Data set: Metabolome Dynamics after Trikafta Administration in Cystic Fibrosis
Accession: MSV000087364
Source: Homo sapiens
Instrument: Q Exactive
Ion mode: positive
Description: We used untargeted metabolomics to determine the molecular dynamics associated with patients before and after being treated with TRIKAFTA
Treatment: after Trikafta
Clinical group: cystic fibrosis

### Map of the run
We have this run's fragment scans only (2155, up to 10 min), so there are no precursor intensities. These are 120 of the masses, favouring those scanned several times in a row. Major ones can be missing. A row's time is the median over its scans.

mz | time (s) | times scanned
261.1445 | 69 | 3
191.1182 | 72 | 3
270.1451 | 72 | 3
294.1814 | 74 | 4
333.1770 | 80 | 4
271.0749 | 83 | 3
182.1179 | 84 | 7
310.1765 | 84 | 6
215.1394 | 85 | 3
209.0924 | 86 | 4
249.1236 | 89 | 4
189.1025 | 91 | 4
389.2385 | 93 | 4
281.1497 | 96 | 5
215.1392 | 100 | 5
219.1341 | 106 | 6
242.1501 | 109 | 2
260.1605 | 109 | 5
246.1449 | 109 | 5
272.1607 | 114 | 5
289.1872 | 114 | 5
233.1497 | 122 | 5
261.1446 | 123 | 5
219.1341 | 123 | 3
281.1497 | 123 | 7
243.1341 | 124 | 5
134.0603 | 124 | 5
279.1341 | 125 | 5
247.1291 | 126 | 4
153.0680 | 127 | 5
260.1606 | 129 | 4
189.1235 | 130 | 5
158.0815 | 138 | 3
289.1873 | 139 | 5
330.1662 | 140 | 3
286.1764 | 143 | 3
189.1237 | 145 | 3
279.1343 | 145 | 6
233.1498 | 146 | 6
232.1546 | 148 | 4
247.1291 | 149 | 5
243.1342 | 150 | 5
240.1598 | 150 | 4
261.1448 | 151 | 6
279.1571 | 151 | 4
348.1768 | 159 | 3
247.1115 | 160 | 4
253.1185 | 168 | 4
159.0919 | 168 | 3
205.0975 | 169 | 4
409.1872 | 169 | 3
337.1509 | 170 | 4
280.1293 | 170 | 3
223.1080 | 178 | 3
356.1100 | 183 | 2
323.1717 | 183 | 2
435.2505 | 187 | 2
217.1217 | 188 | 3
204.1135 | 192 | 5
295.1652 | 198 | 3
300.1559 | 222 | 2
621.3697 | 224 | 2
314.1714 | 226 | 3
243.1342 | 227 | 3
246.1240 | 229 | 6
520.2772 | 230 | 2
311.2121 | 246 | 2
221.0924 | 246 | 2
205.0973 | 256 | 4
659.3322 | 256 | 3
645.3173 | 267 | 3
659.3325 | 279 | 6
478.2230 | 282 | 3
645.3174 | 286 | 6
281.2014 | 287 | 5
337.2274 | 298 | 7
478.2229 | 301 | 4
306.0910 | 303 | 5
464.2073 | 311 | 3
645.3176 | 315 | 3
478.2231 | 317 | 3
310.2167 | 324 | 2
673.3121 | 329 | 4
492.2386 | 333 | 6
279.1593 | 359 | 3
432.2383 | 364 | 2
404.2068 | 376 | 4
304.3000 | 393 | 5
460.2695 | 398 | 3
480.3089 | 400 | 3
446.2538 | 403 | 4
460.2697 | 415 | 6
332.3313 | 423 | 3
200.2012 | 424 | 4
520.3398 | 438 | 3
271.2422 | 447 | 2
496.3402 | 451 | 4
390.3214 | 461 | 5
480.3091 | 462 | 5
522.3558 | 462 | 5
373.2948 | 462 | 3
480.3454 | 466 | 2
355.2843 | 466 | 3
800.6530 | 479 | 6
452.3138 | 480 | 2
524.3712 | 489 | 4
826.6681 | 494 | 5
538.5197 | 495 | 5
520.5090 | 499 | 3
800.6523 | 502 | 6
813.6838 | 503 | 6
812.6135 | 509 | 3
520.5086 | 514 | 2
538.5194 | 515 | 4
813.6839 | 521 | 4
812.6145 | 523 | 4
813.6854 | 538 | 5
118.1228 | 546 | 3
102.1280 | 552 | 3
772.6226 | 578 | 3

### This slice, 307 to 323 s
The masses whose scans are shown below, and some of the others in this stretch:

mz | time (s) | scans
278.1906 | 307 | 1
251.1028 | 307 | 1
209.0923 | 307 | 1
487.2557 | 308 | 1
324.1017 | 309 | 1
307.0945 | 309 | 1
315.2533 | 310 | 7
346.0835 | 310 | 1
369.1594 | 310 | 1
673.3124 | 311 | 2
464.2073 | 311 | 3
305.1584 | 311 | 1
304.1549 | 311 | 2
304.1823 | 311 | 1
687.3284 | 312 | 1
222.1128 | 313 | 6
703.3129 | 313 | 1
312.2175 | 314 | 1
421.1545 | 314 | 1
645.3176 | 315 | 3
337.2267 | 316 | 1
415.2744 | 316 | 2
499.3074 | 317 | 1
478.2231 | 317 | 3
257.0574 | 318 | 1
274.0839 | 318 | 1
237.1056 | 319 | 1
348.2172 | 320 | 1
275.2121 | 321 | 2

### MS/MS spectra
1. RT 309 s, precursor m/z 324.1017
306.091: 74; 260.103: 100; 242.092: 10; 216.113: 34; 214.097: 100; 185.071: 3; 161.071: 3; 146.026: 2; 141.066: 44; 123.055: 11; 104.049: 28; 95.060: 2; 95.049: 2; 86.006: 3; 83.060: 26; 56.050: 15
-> Tentative composition C14H18N3O4S+. Confidence 0.56.
Assigned peaks: 306.091 = C14H16N3O3S+ (loss of H2O); 260.103 = C13H14N3O3+ (loss of CH4OS); 242.092 = C13H12N3O2+; 216.113 = C12H14N3O+; 214.097 = C12H12N3O+; 141.066 = C6H9N2O2+; 123.055 = C6H7N2O+; 104.049 = C7H6N+; 83.060 = C4H7N2+; 56.050 = C3H6N+

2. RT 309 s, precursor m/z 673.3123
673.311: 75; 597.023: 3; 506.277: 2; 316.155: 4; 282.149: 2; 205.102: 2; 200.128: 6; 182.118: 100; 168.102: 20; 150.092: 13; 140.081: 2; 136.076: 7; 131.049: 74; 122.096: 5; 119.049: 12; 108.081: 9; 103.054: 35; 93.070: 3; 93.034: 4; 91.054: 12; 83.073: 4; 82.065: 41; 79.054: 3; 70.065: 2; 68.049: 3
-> Tentative composition C38H45N2O9+. Confidence 0.60.
Candidates for C38H44N2O9 [M+H]+, with the chance of each: COC(=O)C1C(OC(=O)C2C(C(=O)OC3CC4C(=O)CC(C3C(=O)OC)N4C)C(c3ccccc3)C2c2ccccc2)CC2CCC1N2C (in silico) (0.04); COC(=O)C1C(OC(=O)C2C(C(=O)OC3CC4CC(=O)C(C3C(=O)OC)N4C)C(c3ccccc3)C2c2ccccc2)CC2CCC1N2C (in silico) (0.03); COC(=O)C1C(OC(=O)C2C(c3ccccc3)C(C(=O)OC3CC4CCC(C3C(=O)C(=O)O)N4C)C2c2ccccc2)CC2CCC1N2C (in silico) (0.03); other (0.90)
Assigned peaks: 673.311 = C38H45N2O9+ (precursor); 316.155 = C18H22NO4+; 200.128 = C10H18NO3+; 182.118 = C10H16NO2+; 168.102 = C9H14NO2+; 150.092 = C9H12NO+; 136.076 = C8H10NO+; 131.049 = C9H7O+; 122.096 = C8H12N+; 119.049 = C8H7O+; 108.081 = C7H10N+; 103.054 = C8H7+; 93.034 = C6H5O+; 91.054 = C7H7+; 82.065 = C5H8N+

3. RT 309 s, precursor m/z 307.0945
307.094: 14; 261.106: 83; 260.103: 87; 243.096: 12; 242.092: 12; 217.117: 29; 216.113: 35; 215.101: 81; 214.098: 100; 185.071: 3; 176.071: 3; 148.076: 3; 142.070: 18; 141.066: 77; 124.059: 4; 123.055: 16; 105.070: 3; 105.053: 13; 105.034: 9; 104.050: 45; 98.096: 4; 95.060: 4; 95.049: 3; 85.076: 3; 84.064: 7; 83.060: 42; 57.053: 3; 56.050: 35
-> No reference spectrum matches. Formula: undetermined. Fragments with one fitting formula: 141.066 C6H9N2O2+, 123.055 C6H7N2O+, 104.050 C7H6N+, 83.060 C4H7N2+, 56.050 C3H6N+.

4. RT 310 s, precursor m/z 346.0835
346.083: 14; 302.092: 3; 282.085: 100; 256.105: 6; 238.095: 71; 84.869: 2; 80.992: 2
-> Tentative composition C14H17N3NaO4S+. Confidence 0.70.
Assigned peaks: 346.083 = C14H17N3NaO4S+ (precursor); 282.085 = C13H13N3NaO3+ (loss of CH4OS); 256.105 = C12H15N3NaO2+ (loss of C2H2O2S); 238.095 = C12H13N3NaO+

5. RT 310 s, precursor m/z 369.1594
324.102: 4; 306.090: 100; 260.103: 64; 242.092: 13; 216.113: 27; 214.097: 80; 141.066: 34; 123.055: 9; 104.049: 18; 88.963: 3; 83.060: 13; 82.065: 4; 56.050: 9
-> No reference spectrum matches. Candidate ion formulas, none certain: C16H25N4O4S+ 0.53. The first would be C16H24N4O4S as [M+H]+. Under C16H25N4O4S+: fragment formulas: 306.090 C14H16N3O3S+, 260.103 C13H14N3O3+, 242.092 C13H12N3O2+, 216.113 C12H14N3O+, 214.097 C12H12N3O+, 141.066 C6H9N2O2+, 123.055 C6H7N2O+, 104.049 C7H6N+, 83.060 C4H7N2+, 82.065 C5H8N+, 56.050 C3H6N+.

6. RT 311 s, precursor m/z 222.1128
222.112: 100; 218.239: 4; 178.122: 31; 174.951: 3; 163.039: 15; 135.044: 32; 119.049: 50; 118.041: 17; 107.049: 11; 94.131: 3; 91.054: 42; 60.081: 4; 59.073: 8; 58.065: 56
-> Composition C12H16NO3+; not identified further. Confidence 1.00.
Assigned peaks: 222.112 = C12H16NO3+ (precursor); 178.122 = C11H16NO+ (loss of CO2); 163.039 = C9H7O3+ (loss of C3H9N); 135.044 = C8H7O2+ (loss of C4H9NO); 119.049 = C8H7O+; 118.041 = C8H6O+•; 107.049 = C7H7O+; 91.054 = C7H7+; 60.081 = C3H10N+; 58.065 = C3H8N+

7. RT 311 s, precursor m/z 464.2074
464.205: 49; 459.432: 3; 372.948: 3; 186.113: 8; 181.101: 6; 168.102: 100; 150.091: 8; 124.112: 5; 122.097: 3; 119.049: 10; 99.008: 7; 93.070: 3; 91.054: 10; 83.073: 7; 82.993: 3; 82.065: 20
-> Best formula C27H29NO6 as [M+H]+; not identified further.
Assigned peaks: 464.205 = C27H30NO6+ (precursor); 186.113 = C9H16NO3+; 181.101 = C14H13+; 168.102 = C9H14NO2+; 150.091 = C9H12NO+; 124.112 = C8H14N+; 119.049 = C8H7O+; 99.008 = C4H3O3+; 91.054 = C7H7+; 82.065 = C5H8N+

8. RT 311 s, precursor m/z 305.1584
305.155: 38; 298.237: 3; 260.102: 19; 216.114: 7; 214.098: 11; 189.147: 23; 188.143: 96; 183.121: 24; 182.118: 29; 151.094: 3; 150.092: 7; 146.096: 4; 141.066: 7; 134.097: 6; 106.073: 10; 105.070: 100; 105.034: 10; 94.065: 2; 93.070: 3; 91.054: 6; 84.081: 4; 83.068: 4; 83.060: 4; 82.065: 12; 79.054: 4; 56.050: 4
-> Likely Cocaine, COC(=O)C1C(OC(=O)c2ccccc2)CC2CCC1N2C (C17H21NO4, [M+H]+). The selected precursor is its M+1 isotope peak. Confidence 0.73.

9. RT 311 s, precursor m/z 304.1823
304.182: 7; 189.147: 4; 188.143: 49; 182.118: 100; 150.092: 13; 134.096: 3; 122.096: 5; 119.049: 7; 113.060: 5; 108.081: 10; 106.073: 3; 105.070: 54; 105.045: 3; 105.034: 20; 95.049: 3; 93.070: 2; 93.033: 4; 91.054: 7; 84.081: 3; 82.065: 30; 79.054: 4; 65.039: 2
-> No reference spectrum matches. Formula: undetermined. Fragments with one fitting formula: 108.081 C7H10N+, 105.070 C8H9+, 91.054 C7H7+, 82.065 C5H8N+.

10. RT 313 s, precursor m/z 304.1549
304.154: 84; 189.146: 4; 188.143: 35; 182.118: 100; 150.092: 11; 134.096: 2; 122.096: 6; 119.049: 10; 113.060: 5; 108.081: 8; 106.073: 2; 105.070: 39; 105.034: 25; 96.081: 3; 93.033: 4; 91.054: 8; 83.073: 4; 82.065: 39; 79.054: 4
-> Tentative: Cocaine (C17H21NO4, [M+H]+), CN1C2CCC1C(C(=O)OC)C(OC(=O)c1ccccc1)C2, or a close isomer. (Benzenoids / Benzene and substituted derivatives).
Assigned peaks: 304.154 = C17H22NO4+ (precursor); 182.118 = C10H16NO2+; 150.092 = C9H12NO+; 122.096 = C8H12N+; 119.049 = C8H7O+; 108.081 = C7H10N+; 105.034 = C7H5O+; 96.081 = C6H10N+; 93.033 = C6H5O+; 91.054 = C7H7+; 82.065 = C5H8N+; 79.054 = C6H7+

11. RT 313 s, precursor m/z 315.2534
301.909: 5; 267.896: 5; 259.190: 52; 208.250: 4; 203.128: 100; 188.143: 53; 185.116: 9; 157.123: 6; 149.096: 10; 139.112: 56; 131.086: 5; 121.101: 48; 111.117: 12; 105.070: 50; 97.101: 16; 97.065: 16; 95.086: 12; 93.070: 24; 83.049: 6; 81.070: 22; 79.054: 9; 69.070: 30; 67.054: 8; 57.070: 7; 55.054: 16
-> Neutral formula C18H34O4 ([M+H]+); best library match Dibutyl sebacate, SMILES CCCCOC(=O)CCCCCCCCC(=O)OCCCC. A positional isomer or stereoisomer could give the same spectrum. Belongs to Lipids and lipid-like molecules > Fatty Acyls.
Assigned peaks: 259.190 = C14H27O4+ (piece *OC(=O)CCCCCCCCC(=O)OCCCC); 203.128 = C10H19O4+; 185.116 = C10H17O3+; 157.123 = C9H17O2+ (piece *CCCCC(=O)OCCCC); 149.096 = C10H13O+; 139.112 = C9H15O+; 131.086 = C10H11+; 121.101 = C9H13+; 111.117 = C8H15+; 105.070 = C8H9+; 97.101 = C7H13+; 97.065 = C6H9O+; 95.086 = C7H11+; 93.070 = C7H9+; 83.049 = C5H7O+; 81.070 = C6H9+; 79.054 = C6H7+; 69.070 = C5H9+; 67.054 = C5H7+; 57.070 = C4H9+ (piece *CCCC); 55.054 = C4H7+

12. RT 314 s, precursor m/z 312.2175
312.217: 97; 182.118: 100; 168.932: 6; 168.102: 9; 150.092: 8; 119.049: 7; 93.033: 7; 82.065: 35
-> Tentative composition C17H30NO4+. Confidence 0.86.
Assigned peaks: 312.217 = C17H30NO4+ (precursor); 182.118 = C10H16NO2+; 168.102 = C9H14NO2+; 150.092 = C9H12NO+; 119.049 = C8H7O+; 93.033 = C6H5O+; 82.065 = C5H8N+

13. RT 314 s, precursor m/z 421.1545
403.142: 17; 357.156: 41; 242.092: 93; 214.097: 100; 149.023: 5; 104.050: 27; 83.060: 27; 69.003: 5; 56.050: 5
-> Tentative composition C19H25N4O5S+. Confidence 0.50.
Assigned peaks: 403.142 = C19H23N4O4S+ (loss of H2O); 357.156 = C18H21N4O4+ (loss of CH4OS); 242.092 = C13H12N3O2+; 214.097 = C12H12N3O+; 149.023 = C8H5O3+; 104.050 = C7H6N+; 83.060 = C4H7N2+; 56.050 = C3H6N+

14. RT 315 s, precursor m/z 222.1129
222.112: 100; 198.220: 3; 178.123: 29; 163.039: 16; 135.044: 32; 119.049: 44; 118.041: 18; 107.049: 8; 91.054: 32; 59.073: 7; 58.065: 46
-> Composition C12H16NO3+; not identified further. Confidence 1.00.
Assigned peaks: 222.112 = C12H16NO3+ (precursor); 178.123 = C11H16NO+ (loss of CO2); 163.039 = C9H7O3+ (loss of C3H9N); 135.044 = C8H7O2+ (loss of C4H9NO); 119.049 = C8H7O+; 118.041 = C8H6O+•; 107.049 = C7H7O+; 91.054 = C7H7+; 58.065 = C3H8N+

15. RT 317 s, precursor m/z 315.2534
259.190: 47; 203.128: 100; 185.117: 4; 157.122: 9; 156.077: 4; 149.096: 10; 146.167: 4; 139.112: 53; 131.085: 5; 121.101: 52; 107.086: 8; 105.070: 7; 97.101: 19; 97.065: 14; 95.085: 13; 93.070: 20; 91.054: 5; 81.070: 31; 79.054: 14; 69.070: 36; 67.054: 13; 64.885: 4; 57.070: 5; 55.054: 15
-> C18H34O4, seen as [M+H]+. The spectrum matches Dibutyl sebacate, CCCCOC(=O)CCCCCCCCC(=O)OCCCC (MSI level 2). Regioisomers cannot be ruled out by MS2. Class: Fatty Acyls.
Assigned peaks: 259.190 = C14H27O4+ (piece *OC(=O)CCCCCCCCC(=O)OCCCC); 203.128 = C10H19O4+; 185.117 = C10H17O3+; 157.122 = C9H17O2+ (piece *CCCCC(=O)OCCCC); 149.096 = C10H13O+; 139.112 = C9H15O+; 131.085 = C10H11+; 121.101 = C9H13+; 107.086 = C8H11+; 105.070 = C8H9+; 97.101 = C7H13+; 97.065 = C6H9O+; 95.085 = C7H11+; 93.070 = C7H9+; 91.054 = C7H7+; 81.070 = C6H9+; 79.054 = C6H7+; 69.070 = C5H9+; 67.054 = C5H7+; 57.070 = C4H9+ (piece *CCCC); 55.054 = C4H7+

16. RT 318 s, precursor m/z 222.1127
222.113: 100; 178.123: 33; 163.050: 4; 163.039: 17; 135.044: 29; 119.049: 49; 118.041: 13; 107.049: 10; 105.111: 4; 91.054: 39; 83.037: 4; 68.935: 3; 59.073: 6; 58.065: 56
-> Composition C12H16NO3+; not identified further. Confidence 1.00.
Assigned peaks: 222.113 = C12H16NO3+ (precursor); 178.123 = C11H16NO+ (loss of CO2); 163.039 = C9H7O3+ (loss of C3H9N); 135.044 = C8H7O2+ (loss of C4H9NO); 119.049 = C8H7O+; 118.041 = C8H6O+•; 107.049 = C7H7O+; 91.054 = C7H7+; 58.065 = C3H8N+

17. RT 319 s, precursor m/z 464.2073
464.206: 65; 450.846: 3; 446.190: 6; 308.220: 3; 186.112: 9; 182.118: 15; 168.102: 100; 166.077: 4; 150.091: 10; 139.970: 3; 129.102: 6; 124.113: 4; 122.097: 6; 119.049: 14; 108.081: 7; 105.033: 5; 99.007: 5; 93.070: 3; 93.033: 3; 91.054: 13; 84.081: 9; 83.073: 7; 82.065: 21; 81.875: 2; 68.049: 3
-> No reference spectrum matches. Candidate ion formulas, none certain: C27H30NO6+ 0.82. Under C27H30NO6+: fragment formulas: 186.112 C9H16NO3+, 182.118 C10H16NO2+, 168.102 C9H14NO2+, 150.091 C9H12NO+, 124.113 C8H14N+, 122.097 C8H12N+, 119.049 C8H7O+, 108.081 C7H10N+, 105.033 C7H5O+, 99.007 C4H3O3+, 91.054 C7H7+, 84.081 C5H10N+, 82.065 C5H8N+.

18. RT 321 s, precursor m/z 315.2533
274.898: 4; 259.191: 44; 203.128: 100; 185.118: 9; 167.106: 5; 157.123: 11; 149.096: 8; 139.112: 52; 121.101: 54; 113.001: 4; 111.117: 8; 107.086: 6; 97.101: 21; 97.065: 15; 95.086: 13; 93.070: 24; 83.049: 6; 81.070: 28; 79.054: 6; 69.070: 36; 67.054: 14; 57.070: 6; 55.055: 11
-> C18H34O4, seen as [M+H]+. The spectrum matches Dibutyl sebacate, CCCCOC(=O)CCCCCCCCC(=O)OCCCC (MSI level 2). Belongs to Lipids and lipid-like molecules / Fatty Acyls.
Assigned peaks: 259.191 = C14H27O4+ (piece *OC(=O)CCCCCCCCC(=O)OCCCC); 203.128 = C10H19O4+; 167.106 = C10H15O2+; 157.123 = C9H17O2+ (piece *CCCCC(=O)OCCCC); 149.096 = C10H13O+; 139.112 = C9H15O+; 121.101 = C9H13+; 111.117 = C8H15+; 107.086 = C8H11+; 97.101 = C7H13+; 97.065 = C6H9O+; 95.086 = C7H11+; 93.070 = C7H9+; 83.049 = C5H7O+; 81.070 = C6H9+; 79.054 = C6H7+; 69.070 = C5H9+; 67.054 = C5H7+; 57.070 = C4H9+ (piece *CCCC); 55.055 = C4H7+

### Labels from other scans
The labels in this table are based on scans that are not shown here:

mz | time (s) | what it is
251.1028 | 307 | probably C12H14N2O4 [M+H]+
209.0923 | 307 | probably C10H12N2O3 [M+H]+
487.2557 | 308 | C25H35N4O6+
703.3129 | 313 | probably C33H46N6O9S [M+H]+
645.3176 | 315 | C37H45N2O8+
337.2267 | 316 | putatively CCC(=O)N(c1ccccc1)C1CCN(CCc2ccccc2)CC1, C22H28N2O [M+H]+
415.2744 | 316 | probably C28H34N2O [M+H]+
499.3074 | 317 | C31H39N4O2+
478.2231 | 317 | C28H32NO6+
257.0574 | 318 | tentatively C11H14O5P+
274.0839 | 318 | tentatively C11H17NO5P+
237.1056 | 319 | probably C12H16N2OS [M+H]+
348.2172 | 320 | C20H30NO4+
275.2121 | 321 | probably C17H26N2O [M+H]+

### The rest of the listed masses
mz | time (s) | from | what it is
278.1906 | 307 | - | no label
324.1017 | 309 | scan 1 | tentatively C14H18N3O4S+
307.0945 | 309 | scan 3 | no label
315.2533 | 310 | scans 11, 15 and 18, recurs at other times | putatively Dibutyl sebacate, C18H34O4 [M+H]+, usually a lab contaminant (perhaps background, or a peak's tail)
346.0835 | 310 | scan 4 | tentatively C14H17N3NaO4S+
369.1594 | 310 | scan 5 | no label
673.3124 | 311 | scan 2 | tentatively C38H45N2O9+
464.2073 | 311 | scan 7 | probably C27H29NO6 [M+H]+
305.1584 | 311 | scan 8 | perhaps an isotope peak of C17H22NO4+
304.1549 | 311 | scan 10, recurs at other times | tentatively Cocaine or an isomer, C17H21NO4 [M+H]+ (perhaps background, or a peak's tail)
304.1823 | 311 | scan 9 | no label
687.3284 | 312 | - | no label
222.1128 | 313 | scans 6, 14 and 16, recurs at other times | C12H16NO3+ (perhaps background, or a peak's tail)
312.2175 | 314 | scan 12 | tentatively C17H30NO4+
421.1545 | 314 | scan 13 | tentatively C19H25N4O5S+